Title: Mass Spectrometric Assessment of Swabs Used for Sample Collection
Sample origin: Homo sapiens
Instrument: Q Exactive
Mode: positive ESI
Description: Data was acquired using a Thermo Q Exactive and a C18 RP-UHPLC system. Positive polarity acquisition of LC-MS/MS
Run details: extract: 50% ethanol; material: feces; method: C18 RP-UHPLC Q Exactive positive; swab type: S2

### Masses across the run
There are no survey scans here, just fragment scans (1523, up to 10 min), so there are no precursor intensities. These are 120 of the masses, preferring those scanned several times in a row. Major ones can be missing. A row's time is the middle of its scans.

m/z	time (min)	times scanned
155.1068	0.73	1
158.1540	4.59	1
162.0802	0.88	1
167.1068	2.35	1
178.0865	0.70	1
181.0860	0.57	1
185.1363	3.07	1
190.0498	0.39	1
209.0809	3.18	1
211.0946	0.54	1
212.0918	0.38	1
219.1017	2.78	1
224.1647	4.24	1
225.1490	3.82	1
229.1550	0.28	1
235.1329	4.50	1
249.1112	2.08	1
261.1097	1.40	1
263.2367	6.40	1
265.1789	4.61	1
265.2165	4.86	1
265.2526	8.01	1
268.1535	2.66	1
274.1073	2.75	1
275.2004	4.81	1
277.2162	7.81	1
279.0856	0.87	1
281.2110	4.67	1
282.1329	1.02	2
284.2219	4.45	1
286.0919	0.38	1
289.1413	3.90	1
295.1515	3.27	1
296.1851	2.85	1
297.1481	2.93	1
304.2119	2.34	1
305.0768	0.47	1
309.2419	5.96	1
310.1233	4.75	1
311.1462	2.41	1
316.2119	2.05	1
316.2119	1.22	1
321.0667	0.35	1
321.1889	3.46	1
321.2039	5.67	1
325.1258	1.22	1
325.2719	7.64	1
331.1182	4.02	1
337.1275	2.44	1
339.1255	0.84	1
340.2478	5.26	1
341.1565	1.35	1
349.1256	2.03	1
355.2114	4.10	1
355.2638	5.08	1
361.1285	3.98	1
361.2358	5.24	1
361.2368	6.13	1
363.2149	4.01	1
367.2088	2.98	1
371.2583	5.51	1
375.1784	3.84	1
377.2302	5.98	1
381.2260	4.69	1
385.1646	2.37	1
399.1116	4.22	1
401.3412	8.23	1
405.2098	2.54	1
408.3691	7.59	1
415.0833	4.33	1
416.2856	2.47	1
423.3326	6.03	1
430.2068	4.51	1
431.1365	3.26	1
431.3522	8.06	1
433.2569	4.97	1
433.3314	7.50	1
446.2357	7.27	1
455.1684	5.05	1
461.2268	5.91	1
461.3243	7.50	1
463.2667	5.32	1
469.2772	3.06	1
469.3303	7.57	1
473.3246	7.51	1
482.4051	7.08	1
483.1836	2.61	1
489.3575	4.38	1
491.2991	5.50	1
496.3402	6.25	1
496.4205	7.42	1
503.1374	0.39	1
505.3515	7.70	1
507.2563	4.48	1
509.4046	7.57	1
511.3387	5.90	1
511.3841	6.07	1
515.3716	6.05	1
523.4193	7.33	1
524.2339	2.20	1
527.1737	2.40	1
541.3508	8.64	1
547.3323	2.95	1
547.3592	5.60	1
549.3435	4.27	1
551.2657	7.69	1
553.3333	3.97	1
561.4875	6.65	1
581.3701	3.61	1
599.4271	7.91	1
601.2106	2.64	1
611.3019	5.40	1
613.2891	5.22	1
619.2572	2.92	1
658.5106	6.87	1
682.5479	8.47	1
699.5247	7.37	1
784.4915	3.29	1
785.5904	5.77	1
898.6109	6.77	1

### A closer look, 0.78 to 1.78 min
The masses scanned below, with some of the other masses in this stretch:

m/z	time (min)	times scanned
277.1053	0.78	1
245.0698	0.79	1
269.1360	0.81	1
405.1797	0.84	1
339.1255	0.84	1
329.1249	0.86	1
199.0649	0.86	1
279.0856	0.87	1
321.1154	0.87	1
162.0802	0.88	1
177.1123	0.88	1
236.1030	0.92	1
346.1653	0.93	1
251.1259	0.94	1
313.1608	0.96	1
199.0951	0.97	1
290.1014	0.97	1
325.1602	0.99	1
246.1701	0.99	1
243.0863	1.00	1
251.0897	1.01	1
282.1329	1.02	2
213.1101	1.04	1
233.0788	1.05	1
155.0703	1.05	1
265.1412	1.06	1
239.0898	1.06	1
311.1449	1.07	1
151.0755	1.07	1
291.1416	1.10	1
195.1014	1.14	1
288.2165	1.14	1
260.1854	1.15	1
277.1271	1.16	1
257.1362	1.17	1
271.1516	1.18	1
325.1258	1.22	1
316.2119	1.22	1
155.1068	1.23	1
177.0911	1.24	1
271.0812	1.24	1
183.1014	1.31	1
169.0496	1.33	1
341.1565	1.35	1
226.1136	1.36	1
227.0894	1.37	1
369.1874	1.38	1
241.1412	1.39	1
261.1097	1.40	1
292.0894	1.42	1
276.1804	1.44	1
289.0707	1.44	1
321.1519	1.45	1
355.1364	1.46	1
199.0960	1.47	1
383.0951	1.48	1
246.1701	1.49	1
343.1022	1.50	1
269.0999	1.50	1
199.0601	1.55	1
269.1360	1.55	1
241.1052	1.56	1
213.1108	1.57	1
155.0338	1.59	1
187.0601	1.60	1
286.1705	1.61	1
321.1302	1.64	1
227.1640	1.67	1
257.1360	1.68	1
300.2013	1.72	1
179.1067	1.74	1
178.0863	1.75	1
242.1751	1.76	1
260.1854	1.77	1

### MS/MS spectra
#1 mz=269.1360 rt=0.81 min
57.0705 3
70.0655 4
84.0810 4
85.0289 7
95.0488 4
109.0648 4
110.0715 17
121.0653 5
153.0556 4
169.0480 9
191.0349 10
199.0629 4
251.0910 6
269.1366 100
Small ions: 110.0715 C5H8N3+, 85.0289 C4H5O2+, 84.0810 C5H10N+, 70.0655 C4H8N+, 57.0705 C4H9+. Often a marker: 110.0715 (histidine immonium), 84.0810 (lysine or pipecolate immonium), 70.0655 (proline immonium); isomers are possible. Formula: undetermined. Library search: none.

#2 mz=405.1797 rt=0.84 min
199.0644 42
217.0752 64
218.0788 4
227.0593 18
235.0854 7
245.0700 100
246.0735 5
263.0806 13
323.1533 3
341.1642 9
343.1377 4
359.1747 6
Formula candidates: C15H35O8P2+ 0.31; C16H29N4O6S+ 0.12. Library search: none.

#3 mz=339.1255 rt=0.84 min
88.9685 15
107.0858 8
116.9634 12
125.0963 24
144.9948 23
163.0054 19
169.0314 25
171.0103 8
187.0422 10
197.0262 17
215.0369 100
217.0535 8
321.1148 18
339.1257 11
Probably not a sample metabolite as such: iron adduct ion, FeC16H27O4+.

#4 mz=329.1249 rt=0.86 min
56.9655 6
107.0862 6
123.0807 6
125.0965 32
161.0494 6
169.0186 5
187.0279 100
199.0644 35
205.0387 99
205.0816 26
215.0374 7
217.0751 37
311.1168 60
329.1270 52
Small ions: 125.0965 C8H13O+, 123.0807 C8H11O+, 107.0862 C8H11+. Formula: undetermined. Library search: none.

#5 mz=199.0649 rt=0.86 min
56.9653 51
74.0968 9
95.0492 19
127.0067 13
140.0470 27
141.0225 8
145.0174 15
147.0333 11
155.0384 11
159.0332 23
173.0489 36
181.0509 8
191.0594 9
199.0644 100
Small ions: 95.0492 C6H7O+. Formula: undetermined. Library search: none.

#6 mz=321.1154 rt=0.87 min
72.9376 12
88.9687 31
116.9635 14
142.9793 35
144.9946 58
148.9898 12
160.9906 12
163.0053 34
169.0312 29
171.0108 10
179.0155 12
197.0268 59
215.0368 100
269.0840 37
Probably not a sample metabolite as such: iron adduct ion, FeC16H25O3+.

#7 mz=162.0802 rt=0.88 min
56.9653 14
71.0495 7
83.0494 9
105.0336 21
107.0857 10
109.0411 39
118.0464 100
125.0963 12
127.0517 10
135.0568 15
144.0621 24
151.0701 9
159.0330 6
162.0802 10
Formula: undetermined. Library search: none.

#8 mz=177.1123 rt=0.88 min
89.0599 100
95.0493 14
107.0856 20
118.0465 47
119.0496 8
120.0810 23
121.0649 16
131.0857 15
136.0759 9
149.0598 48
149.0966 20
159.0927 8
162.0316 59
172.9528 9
The ion at 89.0599 would be the monomer if this is a proton-bound dimer. Small ions: 120.0810 C8H10N+, 89.0599 C4H9O2+. Often a marker: 120.0810 (phenylalanine immonium), 89.0599 (polyethylene glycol unit); isomers are possible. Formula: undetermined. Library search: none.

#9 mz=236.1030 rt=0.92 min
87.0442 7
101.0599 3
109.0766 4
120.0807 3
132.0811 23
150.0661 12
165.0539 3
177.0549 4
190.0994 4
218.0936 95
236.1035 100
C11H14N3O3+; most likely C11H13N3O3 as [M+H]+. No structure assigned.
Peak assignments:
- 87.0442 C4H7O2+
- 109.0766 C6H9N2+
- 132.0811 C9H10N+
- 150.0661 C7H8N3O+ (C4H6O2 lost)
- 218.0936 C11H12N3O2+ (H2O lost)
- 236.1035 C11H14N3O3+ precursor

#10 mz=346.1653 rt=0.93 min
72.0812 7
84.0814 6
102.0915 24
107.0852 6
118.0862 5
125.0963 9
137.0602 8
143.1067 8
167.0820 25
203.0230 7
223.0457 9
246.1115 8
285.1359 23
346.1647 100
Ion formula probably C19H24NO5+. This spectrum alone may not be enough to confirm it.
Peak assignments:
- 107.0852 C8H11+
- 125.0963 C8H13O+
- 137.0602 C8H9O2+
- 143.1067 C8H15O2+
- 285.1359 C17H19NO3+•
- 346.1647 C19H24NO5+ precursor

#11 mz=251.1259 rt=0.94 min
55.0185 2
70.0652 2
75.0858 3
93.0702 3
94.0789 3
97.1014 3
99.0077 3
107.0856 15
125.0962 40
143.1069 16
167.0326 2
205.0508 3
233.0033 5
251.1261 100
Small ions: 143.1069 C8H15O2+, 125.0962 C8H13O+, 107.0856 C8H11+, 99.0077 C4H3O3+, 97.1014 C7H13+, 93.0702 C7H9+, 70.0652 C4H8N+, 55.0185 C3H3O+. Formula: undetermined. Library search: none.

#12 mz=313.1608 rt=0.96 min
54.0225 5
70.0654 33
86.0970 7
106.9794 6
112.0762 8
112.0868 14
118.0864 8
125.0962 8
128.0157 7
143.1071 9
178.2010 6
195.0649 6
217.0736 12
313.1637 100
Small ions: 143.1071 C8H15O2+, 125.0962 C8H13O+, 118.0864 C5H12NO2+, 112.0868 C5H10N3+, 112.0762 C6H10NO+, 86.0970 C5H12N+, 70.0654 C4H8N+. Often a marker: 86.0970 (leucine or isoleucine immonium), 70.0654 (proline immonium); isomers are possible. Formula: undetermined. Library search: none.

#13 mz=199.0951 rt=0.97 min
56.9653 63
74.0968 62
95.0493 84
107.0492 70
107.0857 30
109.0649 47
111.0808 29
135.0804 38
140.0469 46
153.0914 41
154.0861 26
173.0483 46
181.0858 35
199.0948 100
Neutral losses: H2O to 181.0858. Small ions: 153.0914 C9H13O2+, 135.0804 C9H11O+, 111.0808 C7H11O+, 109.0649 C7H9O+, 107.0857 C8H11+, 107.0492 C7H7O+, 95.0493 C6H7O+. Formula: undetermined. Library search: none.

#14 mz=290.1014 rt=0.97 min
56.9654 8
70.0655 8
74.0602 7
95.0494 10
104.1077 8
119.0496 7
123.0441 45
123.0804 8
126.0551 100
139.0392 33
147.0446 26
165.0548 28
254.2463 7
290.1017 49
C15H16NO5+; most likely C15H15NO5 as [M+H]+. No structure assigned.
Peak assignments:
- 70.0655 C4H8N+
- 74.0602 C3H8NO+
- 95.0494 C6H7O+
- 119.0496 C8H7O+
- 123.0441 C7H7O2+
- 123.0804 C8H11O+
- 126.0551 C6H8NO2+
- 139.0392 C7H7O3+
- 147.0446 C9H7O2+
- 165.0548 C9H9O3+
- 290.1017 C15H16NO5+ precursor

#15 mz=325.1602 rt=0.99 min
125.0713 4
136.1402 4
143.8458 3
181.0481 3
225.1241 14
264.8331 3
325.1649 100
Small ions: 125.0713 C6H9N2O+. Formula candidates: C12H25N2O8+ 0.12. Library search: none.

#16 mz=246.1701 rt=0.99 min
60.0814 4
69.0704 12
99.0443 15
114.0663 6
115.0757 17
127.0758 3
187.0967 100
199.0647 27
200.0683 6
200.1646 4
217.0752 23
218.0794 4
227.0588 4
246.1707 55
C12H24NO4+; most likely C12H24NO4 as [M]+. No structure assigned. Likely class: Organonitrogen compounds.
Peak assignments:
- 60.0814 C3H10N+
- 69.0704 C5H9+
- 99.0443 C5H7O2+
- 115.0757 C6H11O2+
- 187.0967 C9H15O4+ (C3H9N lost)
- 246.1707 C12H24NO4+ precursor

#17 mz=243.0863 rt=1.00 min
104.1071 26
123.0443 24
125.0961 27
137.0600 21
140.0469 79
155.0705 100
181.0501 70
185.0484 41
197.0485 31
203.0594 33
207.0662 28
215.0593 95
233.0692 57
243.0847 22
Neutral losses: 2 H2O to 207.0662. Small ions: 155.0705 C8H11O3+, 125.0961 C8H13O+, 123.0443 C7H7O2+. Formula: undetermined. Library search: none.

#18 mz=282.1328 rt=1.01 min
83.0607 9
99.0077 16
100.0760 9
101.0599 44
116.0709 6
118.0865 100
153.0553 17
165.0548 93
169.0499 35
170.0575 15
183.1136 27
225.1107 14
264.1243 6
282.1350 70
Ion formula probably C14H20NO5+.
Peak assignments:
- 99.0077 C4H3O3+
- 100.0760 C5H10NO+
- 101.0599 C5H9O2+
- 116.0709 C5H10NO2+
- 118.0865 C5H12NO2+
- 153.0553 C8H9O3+
- 165.0548 C9H9O3+
- 169.0499 C8H9O4+
- 170.0575 C8H10O4+•
- 264.1243 C14H18NO4+ (H2O lost)
- 282.1350 C14H20NO5+ precursor

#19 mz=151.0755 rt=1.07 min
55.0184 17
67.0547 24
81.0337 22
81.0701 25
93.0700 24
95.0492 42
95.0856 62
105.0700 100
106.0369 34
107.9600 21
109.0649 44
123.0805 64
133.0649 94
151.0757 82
Ion formula C9H11O2+; adduct and structure open.
Peak assignments:
- 55.0184 C3H3O+ (C6H8O lost)
- 67.0547 C5H7+ (C4H4O2 lost)
- 81.0337 C5H5O+ (C4H6O lost)
- 81.0701 C6H9+ (C3H2O2 lost)
- 93.0700 C7H9+ (C2H2O2 lost)
- 95.0492 C6H7O+ (C3H4O lost)
- 95.0856 C7H11+ (C2O2 lost)
- 105.0700 C8H9+ (CH2O2 lost)
- 109.0649 C7H9O+ (C2H2O lost)
- 123.0805 C8H11O+ (CO lost)
- 133.0649 C9H9O+ (H2O lost)
- 151.0757 C9H11O2+ precursor

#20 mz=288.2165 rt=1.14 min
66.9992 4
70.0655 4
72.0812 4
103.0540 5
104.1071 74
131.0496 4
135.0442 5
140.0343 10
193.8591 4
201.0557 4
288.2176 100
Formula candidates: C15H30NO4+ 0.85. Assuming C15H30NO4+: fragment formulas: 135.0442 C8H7O2+, 131.0496 C9H7O+, 104.1071 C5H14NO+, 103.0540 C8H7+, 72.0812 C4H10N+, 70.0655 C4H8N+. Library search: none.

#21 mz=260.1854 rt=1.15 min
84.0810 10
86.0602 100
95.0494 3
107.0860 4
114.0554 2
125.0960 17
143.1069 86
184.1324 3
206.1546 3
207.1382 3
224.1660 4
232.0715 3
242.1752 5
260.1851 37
Ion formula C13H26NO4+; adduct and structure open.
Peak assignments:
- 84.0810 C5H10N+
- 86.0602 C4H8NO+
- 107.0860 C8H11+
- 125.0960 C8H13O+
- 143.1069 C8H15O2+
- 242.1752 C13H24NO3+ (H2O lost)
- 260.1851 C13H26NO4+ precursor

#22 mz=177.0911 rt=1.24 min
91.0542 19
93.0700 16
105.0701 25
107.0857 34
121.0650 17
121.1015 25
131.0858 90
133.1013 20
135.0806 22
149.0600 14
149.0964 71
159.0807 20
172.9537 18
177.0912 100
Ion formula C11H13O2+; adduct and structure open.
Peak assignments:
- 91.0542 C7H7+ (C4H6O2 lost)
- 93.0700 C7H9+ (C4H4O2 lost)
- 105.0701 C8H9+ (C3H4O2 lost)
- 107.0857 C8H11+ (C3H2O2 lost)
- 121.0650 C8H9O+ (C3H4O lost)
- 121.1015 C9H13+ (C2O2 lost)
- 131.0858 C10H11+ (CH2O2 lost)
- 133.1013 C10H13+ (CO2 lost)
- 135.0806 C9H11O+ (C2H2O lost)
- 149.0600 C9H9O2+ (C2H4 lost)
- 149.0964 C10H13O+ (CO lost)
- 159.0807 C11H11O+ (H2O lost)
- 177.0912 C11H13O2+ precursor

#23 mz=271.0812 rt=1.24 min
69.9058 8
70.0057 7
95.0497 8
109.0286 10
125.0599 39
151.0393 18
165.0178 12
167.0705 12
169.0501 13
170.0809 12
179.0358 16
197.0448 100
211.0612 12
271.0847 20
Ion formula probably C12H15O7+.
Chance of each structure for C12H14O7 [M+H]+:
- CCOC(=O)C1(CC(C)=O)OC(=O)C(O)=C1C(C)=O (0.16)
- COC(=O)C1=C(C(=O)OC)C2(C(=O)OC)CCC1O2 (0.07)
- COC(=O)CC12CC(C(=O)OC)C(CC1=O)C(=O)O2 (0.06)
- COC(=O)CC1=C(C(=O)OC)C(=O)CC1OC(C)=O (0.04)
- other (0.67)
Peak assignments:
- 95.0497 C6H7O+
- 109.0286 C6H5O2+
- 125.0599 C7H9O2+
- 151.0393 C8H7O3+
- 165.0178 C8H5O4+
- 167.0705 C9H11O3+
- 169.0501 C8H9O4+
- 197.0448 C9H9O5+ (C3H6O2 lost)
- 211.0612 C10H11O5+ (C2H4O2 lost)
- 271.0847 C12H15O7+ precursor

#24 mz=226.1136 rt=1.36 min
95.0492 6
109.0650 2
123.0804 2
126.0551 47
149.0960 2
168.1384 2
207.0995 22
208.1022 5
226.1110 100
Formula: undetermined. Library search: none.

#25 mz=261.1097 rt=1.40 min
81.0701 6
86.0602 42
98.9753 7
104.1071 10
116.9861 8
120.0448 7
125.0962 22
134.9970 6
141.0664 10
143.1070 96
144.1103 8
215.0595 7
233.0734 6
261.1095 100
C13H18NaO4+; most likely C13H18O4 as [M+Na]+. No structure assigned. This ion alone may not settle the call.
Peak assignments:
- 81.0701 C6H9+
- 125.0962 C8H13O+
- 143.1070 C8H15O2+
- 261.1095 C13H18NaO4+ precursor

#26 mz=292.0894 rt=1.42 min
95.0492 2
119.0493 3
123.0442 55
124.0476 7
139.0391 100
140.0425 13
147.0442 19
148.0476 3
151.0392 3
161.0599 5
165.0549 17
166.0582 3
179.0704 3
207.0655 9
Tentatively epicatechin, Oc1cc(O)c2c(c1)OC(c1ccc(O)c(O)c1)C(O)C2 (C15H14O6, [M+H]+). What was isolated is the M+1 isotope of that ion.

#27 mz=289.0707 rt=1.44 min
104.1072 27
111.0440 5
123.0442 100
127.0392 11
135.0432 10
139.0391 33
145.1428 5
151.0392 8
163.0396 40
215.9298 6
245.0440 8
C15H13O6+; most likely C15H12O6 as [M+H]+. No structure assigned.
Chance of each structure:
- O=C1Cc2c(O)cc(O)cc2OC1c1ccc(O)c(O)c1 as [M+H]+ (0.10)
- Leucocyanidin, Oc1cc(O)c2c(c1)OC(c1ccc(O)c(O)c1)C(O)C2O as [M+H-H2O]+ (0.06)
- other (0.84)
Peak assignments:
- 111.0440 C6H7O2+
- 123.0442 C7H7O2+
- 127.0392 C6H7O3+
- 139.0391 C7H7O3+
- 151.0392 C8H7O3+
- 163.0396 C9H7O3+
- 245.0440 C13H9O5+ (C2H4O lost)

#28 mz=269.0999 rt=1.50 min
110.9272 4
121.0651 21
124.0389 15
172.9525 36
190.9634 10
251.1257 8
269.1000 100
Ion formula probably C11H18NaO6+. This ion alone may not settle the call.

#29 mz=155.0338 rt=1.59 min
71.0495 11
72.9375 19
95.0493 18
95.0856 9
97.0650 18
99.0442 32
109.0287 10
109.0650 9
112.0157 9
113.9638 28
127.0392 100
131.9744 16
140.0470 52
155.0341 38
Ion formula C7H7O4+; adduct and structure open. May be an in-source fragment.
Peak assignments:
- 71.0495 C4H7O+ (C3O3 lost)
- 99.0442 C5H7O2+ (C2O2 lost)
- 109.0287 C6H5O2+ (CH2O2 lost)
- 127.0392 C6H7O3+ (CO lost)
- 155.0341 C7H7O4+ precursor

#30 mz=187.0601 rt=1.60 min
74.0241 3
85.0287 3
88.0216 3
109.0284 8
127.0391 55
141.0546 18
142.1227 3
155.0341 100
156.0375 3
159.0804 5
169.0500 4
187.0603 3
C8H11O5+; most likely C8H10O5 as [M+H]+. No structure assigned.
Chance of each structure for C8H10O5 [M+H]+:
- 5,6-dimethoxybenzene-1,2,4-triol, COc1c(O)cc(O)c(O)c1OC (0.08)
- 3,6-dimethoxybenzene-1,2,4-triol, COc1cc(O)c(OC)c(O)c1O (in silico) (0.07)
- 2,4-dimethoxybenzene-1,3,5-triol, COc1c(O)cc(O)c(OC)c1O (0.04)
- 4R-Talactone B, COC(=O)CC1=C(O)C(=O)OC1C (0.04)
- other (0.77)
Peak assignments:
- 109.0284 C6H5O2+ (C2H6O3 lost)
- 127.0391 C6H7O3+ (C2H4O2 lost)
- 141.0546 C7H9O3+ (CH2O2 lost)
- 155.0341 C7H7O4+ (CH4O lost)
- 187.0603 C8H11O5+ precursor

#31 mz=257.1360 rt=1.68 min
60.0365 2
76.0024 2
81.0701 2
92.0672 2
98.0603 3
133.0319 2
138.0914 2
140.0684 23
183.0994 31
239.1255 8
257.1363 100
C11H22NaO5+; most likely C11H22O5 as [M+Na]+. No structure assigned.
Peak assignments:
- 81.0701 C6H9+
- 183.0994 C8H16NaO3+ (C3H6O2 lost)
- 239.1255 C11H20NaO4+ (H2O lost)
- 257.1363 C11H22NaO5+ precursor

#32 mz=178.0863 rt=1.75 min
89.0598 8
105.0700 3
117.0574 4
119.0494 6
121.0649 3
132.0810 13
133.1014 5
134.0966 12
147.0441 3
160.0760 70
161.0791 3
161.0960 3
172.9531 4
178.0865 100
C10H12NO2+; most likely C10H11NO2 as [M+H]+. No structure assigned.
Chance of each structure for C10H11NO2 [M+H]+:
- CN1CC23CC1C=CC2=CC(=O)O3 (0.06)
- 3-(methylaminomethyl)-3H-2-benzofuran-1-one, CNCC1OC(=O)c2ccccc21 (0.06)
- other (0.88)
Peak assignments:
- 105.0700 C8H9+ (C2H3NO2 lost)
- 119.0494 C8H7O+ (C2H5NO lost)
- 121.0649 C8H9O+ (C2H3NO lost)
- 132.0810 C9H10N+ (CH2O2 lost)
- 134.0966 C9H12N+ (CO2 lost)
- 147.0441 C9H7O2+ (CH5N lost)
- 160.0760 C10H10NO+ (H2O lost)
- 178.0865 C10H12NO2+ precursor

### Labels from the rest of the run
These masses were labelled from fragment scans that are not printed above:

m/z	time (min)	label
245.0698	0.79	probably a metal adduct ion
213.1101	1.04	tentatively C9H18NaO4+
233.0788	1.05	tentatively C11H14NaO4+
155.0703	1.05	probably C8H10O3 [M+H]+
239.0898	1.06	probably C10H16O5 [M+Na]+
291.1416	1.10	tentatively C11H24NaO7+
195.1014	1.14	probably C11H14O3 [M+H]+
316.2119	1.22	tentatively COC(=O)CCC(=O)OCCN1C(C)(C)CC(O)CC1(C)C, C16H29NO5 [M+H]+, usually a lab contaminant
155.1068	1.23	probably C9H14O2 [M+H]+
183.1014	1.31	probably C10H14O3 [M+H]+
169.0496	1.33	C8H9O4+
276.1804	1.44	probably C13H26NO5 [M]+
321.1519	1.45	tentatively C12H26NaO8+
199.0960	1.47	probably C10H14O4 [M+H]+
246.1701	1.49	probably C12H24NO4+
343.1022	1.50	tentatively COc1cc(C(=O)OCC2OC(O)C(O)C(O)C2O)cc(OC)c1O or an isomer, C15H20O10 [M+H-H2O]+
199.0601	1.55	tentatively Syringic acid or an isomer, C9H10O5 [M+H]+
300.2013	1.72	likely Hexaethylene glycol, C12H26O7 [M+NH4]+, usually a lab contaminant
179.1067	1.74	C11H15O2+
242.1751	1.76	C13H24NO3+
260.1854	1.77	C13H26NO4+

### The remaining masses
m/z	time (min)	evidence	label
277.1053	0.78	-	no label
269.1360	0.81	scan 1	no label
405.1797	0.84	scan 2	no label
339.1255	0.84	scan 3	probably an iron adduct ion
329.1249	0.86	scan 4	no label
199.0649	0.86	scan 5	no label
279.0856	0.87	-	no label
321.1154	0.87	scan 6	probably an iron adduct ion
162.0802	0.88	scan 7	no label
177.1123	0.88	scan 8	no label
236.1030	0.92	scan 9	probably C11H13N3O3 [M+H]+
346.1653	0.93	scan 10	tentatively C19H24NO5+
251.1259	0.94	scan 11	no label
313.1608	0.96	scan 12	no label
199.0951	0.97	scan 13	no label
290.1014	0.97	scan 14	probably C15H15NO5 [M+H]+
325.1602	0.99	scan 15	no label
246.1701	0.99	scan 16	probably C12H24NO4 [M]+
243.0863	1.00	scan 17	no label
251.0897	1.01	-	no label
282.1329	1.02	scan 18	tentatively C14H20NO5+
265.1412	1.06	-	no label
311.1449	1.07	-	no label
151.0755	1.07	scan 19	C9H11O2+
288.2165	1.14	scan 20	no label
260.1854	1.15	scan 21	C13H26NO4+
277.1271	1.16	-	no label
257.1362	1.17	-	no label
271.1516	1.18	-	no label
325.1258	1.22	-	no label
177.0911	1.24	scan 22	C11H13O2+
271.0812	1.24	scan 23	tentatively C12H15O7+
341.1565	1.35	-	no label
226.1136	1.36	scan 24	no label
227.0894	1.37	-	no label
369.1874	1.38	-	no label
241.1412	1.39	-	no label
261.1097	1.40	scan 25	probably C13H18O4 [M+Na]+
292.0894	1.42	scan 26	perhaps an isotope peak of C15H15O6+
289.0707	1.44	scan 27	probably C15H12O6 [M+H]+
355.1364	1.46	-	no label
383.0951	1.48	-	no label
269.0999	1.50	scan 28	tentatively C11H18NaO6+
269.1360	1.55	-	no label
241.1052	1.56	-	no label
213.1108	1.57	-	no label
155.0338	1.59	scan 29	C7H7O4+
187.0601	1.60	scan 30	probably C8H10O5 [M+H]+
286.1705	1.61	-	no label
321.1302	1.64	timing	probably [M+K]+ of the molecule that gives 300.2013 (likely Hexaethylene glycol), usually a lab contaminant
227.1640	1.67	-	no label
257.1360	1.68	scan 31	probably C11H22O5 [M+Na]+
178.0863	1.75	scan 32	probably C10H11NO2 [M+H]+

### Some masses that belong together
- At 1.72 min, 2 masses probably come from one molecule, likely Hexaethylene glycol (C12H26O7), usually a lab contaminant: 300.2013 [M+NH4]+ and 321.1302 [M+K]+.